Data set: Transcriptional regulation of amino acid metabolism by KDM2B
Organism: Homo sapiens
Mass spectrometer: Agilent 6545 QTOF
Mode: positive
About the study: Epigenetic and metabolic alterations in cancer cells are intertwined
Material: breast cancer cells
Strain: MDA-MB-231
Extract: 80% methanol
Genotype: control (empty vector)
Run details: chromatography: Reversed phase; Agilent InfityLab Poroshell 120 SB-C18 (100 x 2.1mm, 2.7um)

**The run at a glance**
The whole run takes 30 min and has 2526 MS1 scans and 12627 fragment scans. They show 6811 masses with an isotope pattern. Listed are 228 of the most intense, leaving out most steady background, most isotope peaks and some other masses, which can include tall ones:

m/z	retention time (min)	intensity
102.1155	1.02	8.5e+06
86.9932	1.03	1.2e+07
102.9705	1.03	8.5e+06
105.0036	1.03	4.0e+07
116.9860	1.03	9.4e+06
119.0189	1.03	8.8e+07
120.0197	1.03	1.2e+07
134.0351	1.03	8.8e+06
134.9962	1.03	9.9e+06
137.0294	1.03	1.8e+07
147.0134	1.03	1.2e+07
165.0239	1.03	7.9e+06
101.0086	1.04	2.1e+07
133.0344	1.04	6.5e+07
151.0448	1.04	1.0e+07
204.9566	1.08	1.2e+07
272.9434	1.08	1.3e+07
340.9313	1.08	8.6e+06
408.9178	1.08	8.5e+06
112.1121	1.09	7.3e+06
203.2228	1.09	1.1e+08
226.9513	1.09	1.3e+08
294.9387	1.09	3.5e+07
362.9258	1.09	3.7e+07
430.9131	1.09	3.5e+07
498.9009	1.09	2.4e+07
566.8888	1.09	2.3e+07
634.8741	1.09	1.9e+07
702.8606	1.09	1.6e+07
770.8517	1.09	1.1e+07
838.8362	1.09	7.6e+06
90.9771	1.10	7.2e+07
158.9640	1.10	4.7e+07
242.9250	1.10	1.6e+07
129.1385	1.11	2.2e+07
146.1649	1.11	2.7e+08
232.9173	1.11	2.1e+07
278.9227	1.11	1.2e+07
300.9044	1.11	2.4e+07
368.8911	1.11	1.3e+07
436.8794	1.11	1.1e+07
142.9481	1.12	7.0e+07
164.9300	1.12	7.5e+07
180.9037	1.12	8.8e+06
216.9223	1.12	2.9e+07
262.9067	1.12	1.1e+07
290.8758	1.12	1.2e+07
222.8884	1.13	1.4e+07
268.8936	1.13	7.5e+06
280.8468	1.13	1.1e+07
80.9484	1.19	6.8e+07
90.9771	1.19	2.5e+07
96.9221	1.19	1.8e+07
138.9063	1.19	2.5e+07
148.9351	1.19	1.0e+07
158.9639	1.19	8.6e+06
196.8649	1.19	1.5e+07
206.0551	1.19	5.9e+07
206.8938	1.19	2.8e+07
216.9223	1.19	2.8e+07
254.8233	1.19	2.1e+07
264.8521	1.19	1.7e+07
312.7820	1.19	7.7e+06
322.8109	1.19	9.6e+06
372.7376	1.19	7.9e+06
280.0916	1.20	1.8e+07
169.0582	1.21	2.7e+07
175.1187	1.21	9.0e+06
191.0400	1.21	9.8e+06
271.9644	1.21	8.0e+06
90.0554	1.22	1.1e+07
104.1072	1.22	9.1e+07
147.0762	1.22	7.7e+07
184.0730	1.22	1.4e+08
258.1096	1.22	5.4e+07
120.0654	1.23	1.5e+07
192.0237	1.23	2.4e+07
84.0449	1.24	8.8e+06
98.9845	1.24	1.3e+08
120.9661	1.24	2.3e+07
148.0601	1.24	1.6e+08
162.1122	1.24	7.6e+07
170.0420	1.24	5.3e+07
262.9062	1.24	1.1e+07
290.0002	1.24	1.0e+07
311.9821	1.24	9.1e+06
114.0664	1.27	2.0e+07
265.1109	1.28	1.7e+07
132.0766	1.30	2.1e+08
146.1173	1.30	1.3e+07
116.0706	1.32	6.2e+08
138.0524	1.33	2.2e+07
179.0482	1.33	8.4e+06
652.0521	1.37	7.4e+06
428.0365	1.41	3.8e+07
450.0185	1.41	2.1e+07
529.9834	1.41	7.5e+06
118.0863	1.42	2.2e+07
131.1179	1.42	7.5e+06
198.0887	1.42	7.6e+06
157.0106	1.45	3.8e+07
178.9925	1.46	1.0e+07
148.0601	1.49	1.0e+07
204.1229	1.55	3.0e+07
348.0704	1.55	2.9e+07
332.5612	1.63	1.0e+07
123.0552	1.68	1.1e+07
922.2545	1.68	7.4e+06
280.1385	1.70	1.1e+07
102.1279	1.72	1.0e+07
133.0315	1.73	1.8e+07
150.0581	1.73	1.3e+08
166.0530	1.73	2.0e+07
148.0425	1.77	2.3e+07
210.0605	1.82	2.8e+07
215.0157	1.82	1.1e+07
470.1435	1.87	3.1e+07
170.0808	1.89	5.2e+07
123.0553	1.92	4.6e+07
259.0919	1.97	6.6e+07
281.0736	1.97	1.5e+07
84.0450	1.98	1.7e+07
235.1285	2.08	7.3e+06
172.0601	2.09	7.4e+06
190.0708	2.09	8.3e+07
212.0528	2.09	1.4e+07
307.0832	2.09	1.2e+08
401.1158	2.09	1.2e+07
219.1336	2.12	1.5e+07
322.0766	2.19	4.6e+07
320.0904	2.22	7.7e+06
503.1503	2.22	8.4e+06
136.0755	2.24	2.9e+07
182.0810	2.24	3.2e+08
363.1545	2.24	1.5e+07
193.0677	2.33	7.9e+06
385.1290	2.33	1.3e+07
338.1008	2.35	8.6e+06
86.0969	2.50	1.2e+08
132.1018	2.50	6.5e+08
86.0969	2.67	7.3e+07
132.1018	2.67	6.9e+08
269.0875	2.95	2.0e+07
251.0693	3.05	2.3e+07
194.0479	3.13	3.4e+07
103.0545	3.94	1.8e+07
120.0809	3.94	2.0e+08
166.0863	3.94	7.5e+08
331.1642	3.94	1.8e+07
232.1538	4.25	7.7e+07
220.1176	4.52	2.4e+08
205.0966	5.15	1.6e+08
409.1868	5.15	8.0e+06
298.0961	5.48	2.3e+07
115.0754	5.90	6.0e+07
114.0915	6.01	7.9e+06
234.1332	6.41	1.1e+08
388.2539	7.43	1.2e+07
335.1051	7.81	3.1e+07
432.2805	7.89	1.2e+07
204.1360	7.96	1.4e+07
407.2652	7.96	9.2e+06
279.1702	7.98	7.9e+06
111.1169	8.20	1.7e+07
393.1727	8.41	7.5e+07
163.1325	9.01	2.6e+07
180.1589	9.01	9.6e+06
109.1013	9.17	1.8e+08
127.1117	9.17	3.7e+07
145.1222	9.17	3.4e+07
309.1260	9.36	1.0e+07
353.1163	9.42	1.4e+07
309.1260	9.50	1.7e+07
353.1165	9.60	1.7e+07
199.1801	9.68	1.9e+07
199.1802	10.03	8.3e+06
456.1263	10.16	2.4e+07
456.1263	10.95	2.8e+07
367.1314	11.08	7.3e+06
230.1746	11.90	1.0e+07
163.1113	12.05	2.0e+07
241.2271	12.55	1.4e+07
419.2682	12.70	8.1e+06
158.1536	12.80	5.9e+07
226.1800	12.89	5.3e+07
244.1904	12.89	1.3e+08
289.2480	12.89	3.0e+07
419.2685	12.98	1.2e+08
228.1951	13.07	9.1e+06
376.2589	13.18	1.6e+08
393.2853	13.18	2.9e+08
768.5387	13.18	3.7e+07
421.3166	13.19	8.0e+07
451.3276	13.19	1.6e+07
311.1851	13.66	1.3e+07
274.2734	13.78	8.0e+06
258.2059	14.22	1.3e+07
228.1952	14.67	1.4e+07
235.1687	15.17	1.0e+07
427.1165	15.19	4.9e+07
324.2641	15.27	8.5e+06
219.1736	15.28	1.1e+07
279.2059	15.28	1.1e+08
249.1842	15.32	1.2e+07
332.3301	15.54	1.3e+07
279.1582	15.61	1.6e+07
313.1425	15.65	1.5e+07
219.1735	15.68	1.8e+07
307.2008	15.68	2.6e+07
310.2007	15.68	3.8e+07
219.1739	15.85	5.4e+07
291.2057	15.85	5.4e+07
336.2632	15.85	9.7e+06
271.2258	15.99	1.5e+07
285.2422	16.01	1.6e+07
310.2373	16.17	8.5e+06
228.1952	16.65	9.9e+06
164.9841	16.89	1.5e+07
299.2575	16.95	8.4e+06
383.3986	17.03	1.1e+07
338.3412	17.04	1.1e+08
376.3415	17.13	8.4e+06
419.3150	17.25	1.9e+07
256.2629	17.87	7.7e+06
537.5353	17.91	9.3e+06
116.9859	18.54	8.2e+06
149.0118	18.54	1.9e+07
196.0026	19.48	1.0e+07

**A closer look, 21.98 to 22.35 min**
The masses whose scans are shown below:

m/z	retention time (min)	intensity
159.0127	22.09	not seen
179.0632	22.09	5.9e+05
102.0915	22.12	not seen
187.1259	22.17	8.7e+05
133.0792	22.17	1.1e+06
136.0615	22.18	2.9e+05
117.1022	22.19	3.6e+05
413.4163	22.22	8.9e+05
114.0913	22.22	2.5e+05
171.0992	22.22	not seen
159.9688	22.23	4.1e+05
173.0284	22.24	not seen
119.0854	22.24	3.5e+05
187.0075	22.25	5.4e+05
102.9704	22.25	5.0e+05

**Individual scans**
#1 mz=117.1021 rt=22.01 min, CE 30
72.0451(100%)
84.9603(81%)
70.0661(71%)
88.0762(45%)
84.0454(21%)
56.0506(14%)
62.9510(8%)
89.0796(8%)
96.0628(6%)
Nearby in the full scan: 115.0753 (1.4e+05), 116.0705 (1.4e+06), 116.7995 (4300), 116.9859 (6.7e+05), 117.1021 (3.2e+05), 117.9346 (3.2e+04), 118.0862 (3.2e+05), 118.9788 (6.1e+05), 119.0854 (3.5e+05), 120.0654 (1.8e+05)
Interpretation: C5H13N2O+; most likely C5H12N2O as [M+H]+. No structure assigned. Estimated probability 0.90. The spectrum may be mixed.
Possible structures for C5H12N2O [M+H]+ (probability): Tetramethylurea, CN(C)C(=O)N(C)C, p=0.56; not listed, p=0.44
Assigned peaks: 56.0506 C3H6N+ (loss of C2H7NO); 70.0661 C4H8N+ (loss of CH5NO); 72.0451 C3H6NO+ (loss of C2H7N); 88.0762 C4H10NO+ (loss of CH3N)

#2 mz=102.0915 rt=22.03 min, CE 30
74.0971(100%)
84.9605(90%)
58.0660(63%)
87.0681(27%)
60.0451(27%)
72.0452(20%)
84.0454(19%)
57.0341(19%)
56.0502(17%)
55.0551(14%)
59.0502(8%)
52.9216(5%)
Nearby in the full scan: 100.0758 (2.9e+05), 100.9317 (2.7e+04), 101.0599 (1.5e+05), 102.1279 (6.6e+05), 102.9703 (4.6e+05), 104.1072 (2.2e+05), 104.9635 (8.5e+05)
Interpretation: Tentative composition C5H12NO+. Estimated probability 0.84.
Assigned peaks: 55.0551 C4H7+ (loss of CH5NO); 56.0502 C3H6N+ (loss of C2H6O); 57.0341 C3H5O+ (loss of C2H7N); 58.0660 C3H8N+ (loss of C2H4O); 59.0502 C3H7O+ (loss of C2H5N); 60.0451 C2H6NO+ (loss of C3H6); 72.0452 C3H6NO+ (loss of C2H6); 74.0971 C4H12N+ (loss of CO)

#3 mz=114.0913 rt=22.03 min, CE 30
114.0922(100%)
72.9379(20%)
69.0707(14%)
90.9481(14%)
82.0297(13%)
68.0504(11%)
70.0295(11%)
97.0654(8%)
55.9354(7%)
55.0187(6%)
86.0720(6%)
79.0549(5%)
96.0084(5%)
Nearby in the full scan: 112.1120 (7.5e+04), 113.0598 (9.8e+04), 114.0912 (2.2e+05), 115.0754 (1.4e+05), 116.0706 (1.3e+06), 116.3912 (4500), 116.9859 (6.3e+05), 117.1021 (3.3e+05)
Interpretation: Ion formula C6H12NO+; adduct and structure open. Estimated probability 1.00.
Assigned peaks: 55.0187 C3H3O+ (loss of C3H9N); 68.0504 C4H6N+ (loss of C2H6O); 69.0707 C5H9+ (loss of CH3NO); 70.0295 C3H4NO+ (loss of C3H8); 79.0549 C6H7+ (loss of H2O + NH3); 97.0654 C6H9O+ (loss of NH3); 114.0922 C6H12NO+ precursor

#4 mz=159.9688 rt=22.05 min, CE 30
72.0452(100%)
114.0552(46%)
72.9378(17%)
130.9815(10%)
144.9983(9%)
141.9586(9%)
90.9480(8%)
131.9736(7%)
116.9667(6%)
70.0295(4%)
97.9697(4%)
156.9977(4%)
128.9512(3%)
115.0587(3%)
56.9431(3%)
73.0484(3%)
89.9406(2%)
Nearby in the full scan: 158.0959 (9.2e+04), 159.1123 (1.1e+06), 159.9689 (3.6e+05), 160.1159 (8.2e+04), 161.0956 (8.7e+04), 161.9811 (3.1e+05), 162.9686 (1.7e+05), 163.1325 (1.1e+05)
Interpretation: Reads as inorganic or metal-containing ion. This scan alone may not settle the call. Estimated probability 0.78.

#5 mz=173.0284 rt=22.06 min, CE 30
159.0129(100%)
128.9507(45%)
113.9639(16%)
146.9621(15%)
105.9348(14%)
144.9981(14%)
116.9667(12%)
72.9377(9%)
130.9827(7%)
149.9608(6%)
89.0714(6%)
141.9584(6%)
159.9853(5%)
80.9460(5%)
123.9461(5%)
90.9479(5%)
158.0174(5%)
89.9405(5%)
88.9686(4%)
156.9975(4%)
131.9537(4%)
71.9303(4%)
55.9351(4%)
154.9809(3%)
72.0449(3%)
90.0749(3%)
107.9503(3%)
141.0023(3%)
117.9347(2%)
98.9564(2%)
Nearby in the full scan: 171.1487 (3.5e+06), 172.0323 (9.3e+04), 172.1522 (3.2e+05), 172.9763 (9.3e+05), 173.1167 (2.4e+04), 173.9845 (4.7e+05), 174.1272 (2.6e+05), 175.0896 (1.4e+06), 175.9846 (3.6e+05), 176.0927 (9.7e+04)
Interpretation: Reads as inorganic or metal-containing ion. Estimated probability 0.80.

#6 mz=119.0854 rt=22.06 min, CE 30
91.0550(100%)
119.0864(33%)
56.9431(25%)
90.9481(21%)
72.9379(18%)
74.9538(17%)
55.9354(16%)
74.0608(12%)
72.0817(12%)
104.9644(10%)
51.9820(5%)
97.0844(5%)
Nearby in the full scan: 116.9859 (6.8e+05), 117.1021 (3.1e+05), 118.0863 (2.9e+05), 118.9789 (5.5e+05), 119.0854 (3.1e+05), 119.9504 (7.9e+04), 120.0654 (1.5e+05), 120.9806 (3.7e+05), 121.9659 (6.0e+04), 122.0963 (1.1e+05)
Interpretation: Ion formula C9H11+; adduct and structure open. May be an in-source fragment. The spectrum may be mixed.

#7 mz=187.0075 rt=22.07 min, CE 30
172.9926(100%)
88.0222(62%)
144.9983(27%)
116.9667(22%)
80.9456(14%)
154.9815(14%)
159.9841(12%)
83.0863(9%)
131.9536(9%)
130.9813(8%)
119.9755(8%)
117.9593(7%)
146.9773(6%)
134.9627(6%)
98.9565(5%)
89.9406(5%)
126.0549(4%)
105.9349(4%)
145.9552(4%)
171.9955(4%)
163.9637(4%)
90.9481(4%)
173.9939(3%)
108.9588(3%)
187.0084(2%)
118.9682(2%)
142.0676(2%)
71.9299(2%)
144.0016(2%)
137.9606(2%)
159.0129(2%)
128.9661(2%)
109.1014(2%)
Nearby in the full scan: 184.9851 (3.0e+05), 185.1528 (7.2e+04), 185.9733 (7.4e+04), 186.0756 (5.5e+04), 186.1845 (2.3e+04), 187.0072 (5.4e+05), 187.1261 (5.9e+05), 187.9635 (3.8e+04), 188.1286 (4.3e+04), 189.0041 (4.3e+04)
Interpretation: Unknown. The spectrum may be mixed.

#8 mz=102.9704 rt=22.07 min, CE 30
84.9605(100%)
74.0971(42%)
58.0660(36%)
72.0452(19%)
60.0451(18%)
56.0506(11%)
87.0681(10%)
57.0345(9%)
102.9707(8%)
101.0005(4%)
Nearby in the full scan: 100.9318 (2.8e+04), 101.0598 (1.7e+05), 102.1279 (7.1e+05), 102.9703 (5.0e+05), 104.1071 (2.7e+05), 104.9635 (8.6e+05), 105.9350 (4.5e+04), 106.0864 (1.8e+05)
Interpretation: Neutral losses: H2O to 84.9605.

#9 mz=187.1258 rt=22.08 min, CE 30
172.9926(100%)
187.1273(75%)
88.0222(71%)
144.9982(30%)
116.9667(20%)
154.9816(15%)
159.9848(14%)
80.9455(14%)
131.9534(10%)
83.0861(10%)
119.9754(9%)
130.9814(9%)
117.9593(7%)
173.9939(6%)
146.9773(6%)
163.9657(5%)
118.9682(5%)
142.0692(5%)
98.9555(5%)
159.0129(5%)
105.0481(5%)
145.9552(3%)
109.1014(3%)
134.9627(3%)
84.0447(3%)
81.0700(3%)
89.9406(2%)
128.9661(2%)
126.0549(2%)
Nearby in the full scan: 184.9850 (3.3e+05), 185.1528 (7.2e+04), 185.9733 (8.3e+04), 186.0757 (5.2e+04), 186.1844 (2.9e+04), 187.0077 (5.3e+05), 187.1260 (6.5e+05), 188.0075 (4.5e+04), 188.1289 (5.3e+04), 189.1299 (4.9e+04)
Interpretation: C9H19N2S+; most likely C9H18N2S as [M+H]+. No structure assigned. Some main peaks are unassigned, so the spectrum may be mixed.

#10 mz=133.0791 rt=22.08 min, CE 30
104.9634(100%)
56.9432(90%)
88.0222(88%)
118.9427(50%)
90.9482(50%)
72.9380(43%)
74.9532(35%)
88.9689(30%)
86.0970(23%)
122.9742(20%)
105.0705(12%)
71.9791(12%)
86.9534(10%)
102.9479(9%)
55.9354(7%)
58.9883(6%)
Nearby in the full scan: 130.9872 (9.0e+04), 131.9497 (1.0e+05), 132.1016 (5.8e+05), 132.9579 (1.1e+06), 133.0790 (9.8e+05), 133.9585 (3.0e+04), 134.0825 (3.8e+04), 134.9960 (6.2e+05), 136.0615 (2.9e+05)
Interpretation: Tentative composition C5H13N2S+. Some main peaks are unassigned, so the spectrum may be mixed. The spectrum may be mixed.

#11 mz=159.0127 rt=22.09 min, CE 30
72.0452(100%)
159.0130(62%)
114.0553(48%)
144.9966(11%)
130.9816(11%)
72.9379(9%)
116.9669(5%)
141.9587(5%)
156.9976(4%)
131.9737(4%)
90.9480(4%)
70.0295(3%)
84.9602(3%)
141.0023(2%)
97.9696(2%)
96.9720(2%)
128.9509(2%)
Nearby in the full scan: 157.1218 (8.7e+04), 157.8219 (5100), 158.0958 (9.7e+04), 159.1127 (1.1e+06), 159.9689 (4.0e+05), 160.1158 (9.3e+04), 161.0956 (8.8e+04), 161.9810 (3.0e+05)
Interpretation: Reads as inorganic or metal-containing ion. This scan alone may not settle the call. Estimated probability 0.78.

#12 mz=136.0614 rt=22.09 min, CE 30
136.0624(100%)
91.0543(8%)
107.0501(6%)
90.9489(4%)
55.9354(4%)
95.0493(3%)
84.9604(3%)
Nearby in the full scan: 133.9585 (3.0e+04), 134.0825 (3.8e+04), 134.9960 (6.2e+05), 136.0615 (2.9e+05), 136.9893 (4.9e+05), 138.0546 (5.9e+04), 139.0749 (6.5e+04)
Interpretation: Tentative composition C5H6N5+. May be an in-source fragment.

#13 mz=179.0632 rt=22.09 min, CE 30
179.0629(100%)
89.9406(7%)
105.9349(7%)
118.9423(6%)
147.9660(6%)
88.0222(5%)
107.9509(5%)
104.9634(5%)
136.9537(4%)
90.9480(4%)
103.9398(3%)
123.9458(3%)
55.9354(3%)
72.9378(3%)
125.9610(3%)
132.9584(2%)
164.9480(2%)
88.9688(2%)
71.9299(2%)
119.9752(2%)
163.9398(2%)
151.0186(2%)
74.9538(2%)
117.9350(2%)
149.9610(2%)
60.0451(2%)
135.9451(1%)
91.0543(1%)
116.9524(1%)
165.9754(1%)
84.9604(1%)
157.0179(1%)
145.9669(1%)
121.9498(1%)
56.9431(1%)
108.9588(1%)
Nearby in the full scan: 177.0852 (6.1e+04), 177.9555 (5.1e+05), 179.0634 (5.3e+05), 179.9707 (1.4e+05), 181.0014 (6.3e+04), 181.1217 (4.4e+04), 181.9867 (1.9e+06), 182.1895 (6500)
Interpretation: Reads as inorganic or metal-containing ion. Estimated probability 0.80.

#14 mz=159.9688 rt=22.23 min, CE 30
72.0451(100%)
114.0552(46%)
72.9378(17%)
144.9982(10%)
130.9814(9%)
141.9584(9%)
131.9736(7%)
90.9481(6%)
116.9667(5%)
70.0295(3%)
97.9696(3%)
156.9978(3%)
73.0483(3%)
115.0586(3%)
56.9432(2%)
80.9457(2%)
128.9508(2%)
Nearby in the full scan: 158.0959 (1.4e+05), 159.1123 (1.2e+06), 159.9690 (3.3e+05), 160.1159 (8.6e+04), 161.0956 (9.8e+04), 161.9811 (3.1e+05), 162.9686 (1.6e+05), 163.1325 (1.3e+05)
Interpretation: Reads as inorganic or metal-containing ion. This scan alone may not settle the call. Estimated probability 0.78.

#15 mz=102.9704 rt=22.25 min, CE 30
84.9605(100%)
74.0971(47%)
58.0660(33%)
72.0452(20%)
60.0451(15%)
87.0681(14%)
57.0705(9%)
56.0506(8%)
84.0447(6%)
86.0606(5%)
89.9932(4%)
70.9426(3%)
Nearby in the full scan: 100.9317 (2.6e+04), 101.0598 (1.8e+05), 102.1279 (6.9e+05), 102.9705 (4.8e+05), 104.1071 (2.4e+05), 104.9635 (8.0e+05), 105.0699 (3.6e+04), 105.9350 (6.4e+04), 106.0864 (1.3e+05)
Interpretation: Neutral losses: H2O to 84.9605.

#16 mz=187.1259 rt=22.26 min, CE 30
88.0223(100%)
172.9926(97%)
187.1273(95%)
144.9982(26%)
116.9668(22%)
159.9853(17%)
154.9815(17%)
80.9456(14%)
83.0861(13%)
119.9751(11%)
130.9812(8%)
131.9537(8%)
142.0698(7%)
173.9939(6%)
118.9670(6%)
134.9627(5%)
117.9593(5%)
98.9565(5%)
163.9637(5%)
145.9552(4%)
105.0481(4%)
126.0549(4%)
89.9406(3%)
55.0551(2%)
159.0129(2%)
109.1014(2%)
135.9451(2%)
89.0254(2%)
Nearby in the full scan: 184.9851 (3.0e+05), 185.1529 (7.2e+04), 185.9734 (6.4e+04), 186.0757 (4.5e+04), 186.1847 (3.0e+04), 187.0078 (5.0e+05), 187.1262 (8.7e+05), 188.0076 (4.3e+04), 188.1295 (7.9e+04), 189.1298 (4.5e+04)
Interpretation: C9H19N2S+; most likely C9H18N2S as [M+H]+. No structure assigned.

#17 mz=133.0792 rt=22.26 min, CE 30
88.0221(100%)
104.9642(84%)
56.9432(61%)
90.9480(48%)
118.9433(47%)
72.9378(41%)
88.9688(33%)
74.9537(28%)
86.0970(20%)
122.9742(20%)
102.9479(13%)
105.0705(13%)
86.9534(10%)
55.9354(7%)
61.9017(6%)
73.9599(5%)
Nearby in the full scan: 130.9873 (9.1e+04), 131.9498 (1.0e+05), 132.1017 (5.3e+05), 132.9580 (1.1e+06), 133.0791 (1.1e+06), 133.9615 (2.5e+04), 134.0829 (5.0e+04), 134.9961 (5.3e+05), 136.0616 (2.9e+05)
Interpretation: Tentative composition C5H13N2S+. Some main peaks are unassigned, so the spectrum may be mixed.

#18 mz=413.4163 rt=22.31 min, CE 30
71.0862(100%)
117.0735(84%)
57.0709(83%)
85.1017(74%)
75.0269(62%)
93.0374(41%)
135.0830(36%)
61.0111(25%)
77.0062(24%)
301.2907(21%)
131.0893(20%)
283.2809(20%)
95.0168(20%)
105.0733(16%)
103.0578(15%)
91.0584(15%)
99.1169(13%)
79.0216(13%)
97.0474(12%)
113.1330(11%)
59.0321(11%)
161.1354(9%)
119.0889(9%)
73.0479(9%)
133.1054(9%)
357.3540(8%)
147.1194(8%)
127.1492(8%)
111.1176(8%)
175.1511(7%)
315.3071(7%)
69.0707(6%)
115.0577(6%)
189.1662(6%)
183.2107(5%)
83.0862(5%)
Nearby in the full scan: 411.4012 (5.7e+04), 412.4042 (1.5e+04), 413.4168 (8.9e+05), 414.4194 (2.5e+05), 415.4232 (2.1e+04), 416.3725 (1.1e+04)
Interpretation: Low-mass fragments fit 113.1330 C8H17+, 111.1176 C8H15+, 99.1169 C7H15+, 85.1017 C6H13+, 71.0862 C5H11+, 69.0707 C5H9+.

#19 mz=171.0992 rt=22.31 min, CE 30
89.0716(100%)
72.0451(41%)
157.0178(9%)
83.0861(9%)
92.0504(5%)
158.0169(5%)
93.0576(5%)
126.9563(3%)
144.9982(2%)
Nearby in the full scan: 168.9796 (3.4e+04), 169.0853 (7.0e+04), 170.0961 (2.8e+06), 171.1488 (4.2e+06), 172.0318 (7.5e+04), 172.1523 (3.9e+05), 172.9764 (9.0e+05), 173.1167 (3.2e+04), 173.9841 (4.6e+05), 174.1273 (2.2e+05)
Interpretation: Ion formula C12H12N+; adduct and structure open. The selected precursor is its M+1 isotope peak.

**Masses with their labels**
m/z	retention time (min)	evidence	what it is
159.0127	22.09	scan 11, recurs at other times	probably an inorganic or metal-containing ion (not in the survey scan, so doubtful) (perhaps background, or a peak's tail)
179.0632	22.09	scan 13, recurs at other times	probably an inorganic or metal-containing ion (perhaps background, or a peak's tail)
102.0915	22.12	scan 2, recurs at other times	tentatively C5H12NO+ (not in the survey scan, so doubtful) (perhaps background, or a peak's tail)
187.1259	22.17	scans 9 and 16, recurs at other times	probably C9H18N2S [M+H]+ (the spectrum may be mixed) (perhaps background, or a peak's tail)
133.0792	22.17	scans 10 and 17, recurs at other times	tentatively C5H13N2S+ (the spectrum may be mixed) (perhaps background, or a peak's tail)
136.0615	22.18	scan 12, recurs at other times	tentatively C5H6N5+ (perhaps background, or a peak's tail)
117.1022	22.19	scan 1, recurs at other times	probably C5H12N2O [M+H]+ (the spectrum may be mixed) (perhaps background, or a peak's tail)
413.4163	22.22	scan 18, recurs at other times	unassigned (perhaps background, or a peak's tail)
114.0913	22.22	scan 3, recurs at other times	C6H12NO+ (perhaps background, or a peak's tail)
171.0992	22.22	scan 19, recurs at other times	perhaps an isotope peak of C12H12N+ (not in the survey scan, so doubtful) (perhaps background, or a peak's tail)
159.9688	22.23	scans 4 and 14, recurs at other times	probably an inorganic or metal-containing ion (perhaps background, or a peak's tail)
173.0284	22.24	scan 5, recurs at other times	probably an inorganic or metal-containing ion (not in the survey scan, so doubtful) (perhaps background, or a peak's tail)
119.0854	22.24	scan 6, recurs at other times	probably C9H11+ (the spectrum may be mixed) (perhaps background, or a peak's tail)
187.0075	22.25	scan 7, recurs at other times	unassigned (perhaps background, or a peak's tail)
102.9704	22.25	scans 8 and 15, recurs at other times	unassigned (perhaps background, or a peak's tail)